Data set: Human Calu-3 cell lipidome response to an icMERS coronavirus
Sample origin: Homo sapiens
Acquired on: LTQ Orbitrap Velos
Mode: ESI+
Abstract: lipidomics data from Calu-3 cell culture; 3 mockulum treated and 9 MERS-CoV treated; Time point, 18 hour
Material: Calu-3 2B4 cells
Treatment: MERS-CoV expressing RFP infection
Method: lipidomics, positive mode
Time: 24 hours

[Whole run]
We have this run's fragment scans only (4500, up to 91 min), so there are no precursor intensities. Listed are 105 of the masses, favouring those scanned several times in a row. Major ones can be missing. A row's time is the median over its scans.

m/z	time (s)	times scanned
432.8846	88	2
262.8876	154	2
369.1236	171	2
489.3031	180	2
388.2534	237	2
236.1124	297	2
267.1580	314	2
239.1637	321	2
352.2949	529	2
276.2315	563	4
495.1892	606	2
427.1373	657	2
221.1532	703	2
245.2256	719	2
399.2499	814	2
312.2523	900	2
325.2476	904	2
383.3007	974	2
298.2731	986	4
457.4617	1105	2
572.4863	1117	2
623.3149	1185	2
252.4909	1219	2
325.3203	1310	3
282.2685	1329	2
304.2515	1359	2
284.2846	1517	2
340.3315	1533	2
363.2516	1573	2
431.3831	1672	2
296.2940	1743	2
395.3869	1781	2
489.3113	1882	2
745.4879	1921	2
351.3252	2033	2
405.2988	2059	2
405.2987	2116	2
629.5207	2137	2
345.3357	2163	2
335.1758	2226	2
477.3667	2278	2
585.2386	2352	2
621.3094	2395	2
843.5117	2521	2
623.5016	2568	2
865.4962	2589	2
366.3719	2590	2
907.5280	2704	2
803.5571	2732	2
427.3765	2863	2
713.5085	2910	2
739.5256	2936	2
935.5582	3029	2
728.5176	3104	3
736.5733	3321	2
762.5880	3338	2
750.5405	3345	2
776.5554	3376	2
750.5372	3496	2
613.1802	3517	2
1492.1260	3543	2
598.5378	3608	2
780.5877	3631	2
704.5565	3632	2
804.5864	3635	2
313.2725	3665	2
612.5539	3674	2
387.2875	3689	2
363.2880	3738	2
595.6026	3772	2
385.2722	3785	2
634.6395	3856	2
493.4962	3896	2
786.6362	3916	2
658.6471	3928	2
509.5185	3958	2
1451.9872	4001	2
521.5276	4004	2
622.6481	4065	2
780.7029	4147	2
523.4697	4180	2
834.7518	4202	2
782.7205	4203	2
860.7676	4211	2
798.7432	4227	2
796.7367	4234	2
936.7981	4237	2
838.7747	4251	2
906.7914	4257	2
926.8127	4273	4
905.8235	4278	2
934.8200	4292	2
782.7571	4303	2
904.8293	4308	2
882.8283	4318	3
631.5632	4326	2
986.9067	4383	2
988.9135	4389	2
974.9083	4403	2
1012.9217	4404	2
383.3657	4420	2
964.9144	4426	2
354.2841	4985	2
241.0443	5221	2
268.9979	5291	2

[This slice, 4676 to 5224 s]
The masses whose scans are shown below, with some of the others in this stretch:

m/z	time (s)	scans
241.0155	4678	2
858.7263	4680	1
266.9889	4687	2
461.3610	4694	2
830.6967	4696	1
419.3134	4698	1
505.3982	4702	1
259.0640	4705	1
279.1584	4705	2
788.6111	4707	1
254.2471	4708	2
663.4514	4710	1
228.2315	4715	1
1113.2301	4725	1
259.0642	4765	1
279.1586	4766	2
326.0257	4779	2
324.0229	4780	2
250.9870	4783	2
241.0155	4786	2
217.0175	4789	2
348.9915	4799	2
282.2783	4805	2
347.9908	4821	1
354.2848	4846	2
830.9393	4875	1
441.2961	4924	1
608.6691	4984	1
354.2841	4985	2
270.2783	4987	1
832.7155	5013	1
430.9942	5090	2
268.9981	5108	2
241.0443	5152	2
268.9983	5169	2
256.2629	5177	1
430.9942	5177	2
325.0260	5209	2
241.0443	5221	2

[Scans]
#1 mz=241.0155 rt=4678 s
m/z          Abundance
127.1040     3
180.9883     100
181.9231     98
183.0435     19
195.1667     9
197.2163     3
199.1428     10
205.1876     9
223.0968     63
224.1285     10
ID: Reads as inorganic or metal-containing ion. A better scan would help confirm this.

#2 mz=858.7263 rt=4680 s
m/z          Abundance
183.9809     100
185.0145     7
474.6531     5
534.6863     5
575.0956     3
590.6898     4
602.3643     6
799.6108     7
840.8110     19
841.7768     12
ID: Tentative composition C50H101NO7P+. Another ion of the same compound would help confirm this.

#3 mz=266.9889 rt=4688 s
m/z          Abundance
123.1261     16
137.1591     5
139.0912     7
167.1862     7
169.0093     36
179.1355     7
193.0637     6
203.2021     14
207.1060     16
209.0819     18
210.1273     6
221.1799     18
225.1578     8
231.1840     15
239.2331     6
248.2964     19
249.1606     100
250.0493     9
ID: Reads as inorganic or metal-containing ion. A better scan would help confirm this.

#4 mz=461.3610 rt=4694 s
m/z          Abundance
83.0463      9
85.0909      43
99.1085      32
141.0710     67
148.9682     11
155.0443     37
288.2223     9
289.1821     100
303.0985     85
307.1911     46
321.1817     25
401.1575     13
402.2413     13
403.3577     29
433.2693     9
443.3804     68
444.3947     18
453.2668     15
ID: Composition C29H49O4+; not identified further. A better scan would help confirm this.

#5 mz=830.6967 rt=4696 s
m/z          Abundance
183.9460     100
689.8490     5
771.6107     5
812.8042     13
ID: Tentative composition C48H97NO7P+. A better scan would help confirm this. Much of the strong signal is not assigned to this ion.

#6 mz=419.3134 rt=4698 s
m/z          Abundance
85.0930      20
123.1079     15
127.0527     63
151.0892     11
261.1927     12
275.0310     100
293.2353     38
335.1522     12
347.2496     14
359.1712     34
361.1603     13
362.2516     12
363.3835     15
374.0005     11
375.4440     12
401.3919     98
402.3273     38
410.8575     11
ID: Tentative composition C26H43O4+. A better scan would help confirm this. Much of the strong signal is not assigned to this ion.

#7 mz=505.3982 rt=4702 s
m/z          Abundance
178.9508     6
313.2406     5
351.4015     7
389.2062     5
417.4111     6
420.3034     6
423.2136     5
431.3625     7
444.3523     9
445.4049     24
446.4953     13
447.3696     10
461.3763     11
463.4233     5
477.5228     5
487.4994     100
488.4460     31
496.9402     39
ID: Tentative composition C30H53N2O4+. A better scan would help confirm this.

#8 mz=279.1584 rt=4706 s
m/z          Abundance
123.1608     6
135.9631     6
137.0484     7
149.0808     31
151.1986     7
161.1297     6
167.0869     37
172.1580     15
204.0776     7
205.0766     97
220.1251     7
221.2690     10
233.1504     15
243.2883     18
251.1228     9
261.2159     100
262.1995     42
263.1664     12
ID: Composition C16H23O4+; not identified further. A better scan would help confirm this. Much of the strong signal is not assigned to this ion.

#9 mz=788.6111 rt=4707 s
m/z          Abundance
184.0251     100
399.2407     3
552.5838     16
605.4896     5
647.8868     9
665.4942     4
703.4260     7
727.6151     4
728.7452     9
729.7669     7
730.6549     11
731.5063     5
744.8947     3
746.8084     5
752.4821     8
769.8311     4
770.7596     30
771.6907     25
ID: Tentative composition C44H87NO8P+. A better scan would help confirm this.

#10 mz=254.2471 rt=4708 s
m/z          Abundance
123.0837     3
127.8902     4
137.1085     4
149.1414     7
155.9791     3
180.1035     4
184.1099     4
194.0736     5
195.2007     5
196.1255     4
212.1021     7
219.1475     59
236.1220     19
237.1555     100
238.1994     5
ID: Composition C16H32NO+; not identified further. A better scan would help confirm this. Much of the strong signal is not assigned to this ion.

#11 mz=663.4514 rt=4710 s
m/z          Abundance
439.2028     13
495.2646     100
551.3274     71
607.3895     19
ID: Tentatively Tris(2,4-di-tert-butylphenyl)phosphate, CC(C)(C)c1ccc(OP(=O)(Oc2ccc(C(C)(C)C)cc2C(C)(C)C)Oc2ccc(C(C)(C)C)cc2C(C)(C)C)c(C(C)(C)C)c1 (C42H63O4P, [M+H]+). Likely class: Organic phosphoric acids and derivatives.
Possible structures for C42H63O4P [M+H]+ (probability): Tris(2,4-di-tert-butylphenyl)phosphate, CC(C)(C)c1ccc(OP(=O)(Oc2ccc(C(C)(C)C)cc2C(C)(C)C)Oc2ccc(C(C)(C)C)cc2C(C)(C)C)c(C(C)(C)C)c1: 54% | tris(3,5-ditert-butylphenyl) phosphate, CC(C)(C)c1cc(OP(=O)(Oc2cc(C(C)(C)C)cc(C(C)(C)C)c2)Oc2cc(C(C)(C)C)cc(C(C)(C)C)c2)cc(C(C)(C)C)c1: 4% | not listed: 42%
Annotated peaks: 607.3895: C38H56O4P+ loss of C4H8 | 551.3274: C34H48O4P+ loss of C8H16 | 495.2646: C30H40O4P+ loss of C12H24 | 439.2028: C26H32O4P+

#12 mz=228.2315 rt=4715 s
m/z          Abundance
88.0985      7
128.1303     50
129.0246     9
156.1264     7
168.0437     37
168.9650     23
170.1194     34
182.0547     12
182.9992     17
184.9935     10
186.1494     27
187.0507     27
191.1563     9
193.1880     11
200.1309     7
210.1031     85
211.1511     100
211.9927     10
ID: Tentative composition C14H30NO+.

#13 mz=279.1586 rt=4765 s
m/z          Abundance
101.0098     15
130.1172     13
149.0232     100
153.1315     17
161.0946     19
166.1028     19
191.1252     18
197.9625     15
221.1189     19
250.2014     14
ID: Ion C16H23O4+, likely [M+H]+ of C16H22O4; structure open.

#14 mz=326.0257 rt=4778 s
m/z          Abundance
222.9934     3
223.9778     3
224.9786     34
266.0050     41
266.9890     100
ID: Losses from the precursor: C2H4O2 to 266.0050. Formula candidates: C14H7F3NO5+ 0.33. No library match.

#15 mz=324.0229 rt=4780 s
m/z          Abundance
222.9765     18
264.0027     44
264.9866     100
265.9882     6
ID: Losses from the precursor: C2H4O2 to 264.0027. Formula candidates: C11H12NNaO7P+ 0.15. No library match.

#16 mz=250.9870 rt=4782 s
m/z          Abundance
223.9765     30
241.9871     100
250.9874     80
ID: Reads as inorganic or metal-containing ion.

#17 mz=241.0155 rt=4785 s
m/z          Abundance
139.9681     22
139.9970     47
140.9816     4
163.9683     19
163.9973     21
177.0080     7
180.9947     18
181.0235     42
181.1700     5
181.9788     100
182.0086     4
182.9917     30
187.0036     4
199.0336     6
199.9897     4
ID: Likely calcium adduct ion: CaC4H13N2O5S+.

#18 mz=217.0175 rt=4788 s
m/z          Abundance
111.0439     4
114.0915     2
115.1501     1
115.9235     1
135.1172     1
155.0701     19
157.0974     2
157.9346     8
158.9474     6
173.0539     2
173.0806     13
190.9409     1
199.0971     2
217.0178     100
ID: Small ions: 111.0439 C6H7O2+. No confident formula. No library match.

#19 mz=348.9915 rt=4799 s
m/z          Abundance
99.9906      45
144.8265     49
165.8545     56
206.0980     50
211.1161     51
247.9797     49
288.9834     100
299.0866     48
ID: Tentatively Azumolene, O=C1CN(N=Cc2ncc(-c3ccc(Br)cc3)o2)C(=O)N1 (C13H9BrN4O3, [M+H]+).

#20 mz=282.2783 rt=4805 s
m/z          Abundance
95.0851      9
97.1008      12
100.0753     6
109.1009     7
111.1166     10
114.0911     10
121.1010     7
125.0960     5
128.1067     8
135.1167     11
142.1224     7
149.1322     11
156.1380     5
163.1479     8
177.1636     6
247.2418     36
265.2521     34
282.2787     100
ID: Tentatively the lipid FA 18:1 amide (C18H35NO, [M+H]+).
Annotated peaks: 282.2787: C18H36NO+ (precursor) | 265.2521: C18H33O+ loss of NH3 | 247.2418: C18H31+ loss of H2O + NH3 | 156.1380: C9H18NO+ loss of C9H18 | 149.1322: C11H17+ | 142.1224: C8H16NO+ loss of C10H20 | 135.1167: C10H15+ | 128.1067: C7H14NO+ loss of C11H22 | 125.0960: C8H13O+ loss of C10H23N | 121.1010: C9H13+ | 114.0911: C6H12NO+ loss of C12H24 | 111.1166: C8H15+ loss of C10H21NO | 109.1009: C8H13+ loss of C10H23NO | 100.0753: C5H10NO+ loss of C13H26 | 97.1008: C7H13+ loss of C11H23NO | 95.0851: C7H11+ loss of C11H25NO

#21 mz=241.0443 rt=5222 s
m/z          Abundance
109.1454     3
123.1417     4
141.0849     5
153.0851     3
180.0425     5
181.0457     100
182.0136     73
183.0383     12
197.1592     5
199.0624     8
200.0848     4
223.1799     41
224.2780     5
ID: Reads as inorganic or metal-containing ion. A better scan would help confirm this.

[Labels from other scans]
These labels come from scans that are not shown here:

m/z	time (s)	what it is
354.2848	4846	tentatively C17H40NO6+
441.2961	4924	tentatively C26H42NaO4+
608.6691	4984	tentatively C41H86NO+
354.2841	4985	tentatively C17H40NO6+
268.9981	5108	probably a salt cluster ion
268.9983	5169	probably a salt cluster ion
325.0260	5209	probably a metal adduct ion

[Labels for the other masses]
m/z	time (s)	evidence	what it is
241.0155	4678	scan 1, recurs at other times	probably an inorganic or metal-containing ion (perhaps background, or a peak's tail)
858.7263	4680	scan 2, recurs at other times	tentatively C50H101NO7P+ (perhaps background, or a peak's tail)
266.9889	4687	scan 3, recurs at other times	probably an inorganic or metal-containing ion (perhaps background, or a peak's tail)
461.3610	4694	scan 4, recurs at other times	probably C29H49O4+ (perhaps background, or a peak's tail)
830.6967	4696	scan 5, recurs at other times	tentatively C48H97NO7P+ (the spectrum may be mixed) (perhaps background, or a peak's tail)
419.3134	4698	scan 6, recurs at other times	tentatively C26H43O4+ (the spectrum may be mixed) (perhaps background, or a peak's tail)
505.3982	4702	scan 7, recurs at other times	tentatively C30H53N2O4+ (perhaps background, or a peak's tail)
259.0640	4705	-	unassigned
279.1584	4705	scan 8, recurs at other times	probably C16H23O4+ (the spectrum may be mixed) (perhaps background, or a peak's tail)
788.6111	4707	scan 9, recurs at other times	tentatively C44H87NO8P+ (perhaps background, or a peak's tail)
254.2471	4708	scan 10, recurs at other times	probably C16H32NO+ (the spectrum may be mixed) (perhaps background, or a peak's tail)
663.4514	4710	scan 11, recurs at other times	tentatively Tris(2,4-di-tert-butylphenyl)phosphate, C42H63O4P [M+H]+, usually a lab contaminant (perhaps background, or a peak's tail)
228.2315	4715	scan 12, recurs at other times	tentatively C14H30NO+ (perhaps background, or a peak's tail)
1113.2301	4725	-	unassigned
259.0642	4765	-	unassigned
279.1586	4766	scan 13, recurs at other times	probably C16H22O4 [M+H]+ (perhaps background, or a peak's tail)
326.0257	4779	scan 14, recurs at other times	unassigned (perhaps background, or a peak's tail)
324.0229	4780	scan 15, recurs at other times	unassigned (perhaps background, or a peak's tail)
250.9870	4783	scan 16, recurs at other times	probably an inorganic or metal-containing ion (perhaps background, or a peak's tail)
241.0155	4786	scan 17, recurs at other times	probably a calcium adduct ion (perhaps background, or a peak's tail)
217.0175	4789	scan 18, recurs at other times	unassigned (perhaps background, or a peak's tail)
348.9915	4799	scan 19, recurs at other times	tentatively Azumolene, C13H9BrN4O3 [M+H]+ (perhaps background, or a peak's tail)
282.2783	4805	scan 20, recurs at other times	tentatively FA 18:1 amide, C18H35NO [M+H]+, usually a lab contaminant (perhaps background, or a peak's tail)
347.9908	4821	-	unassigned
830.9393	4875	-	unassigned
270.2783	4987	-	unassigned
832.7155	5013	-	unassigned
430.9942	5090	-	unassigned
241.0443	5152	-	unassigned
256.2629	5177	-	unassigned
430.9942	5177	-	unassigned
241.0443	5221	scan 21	probably an inorganic or metal-containing ion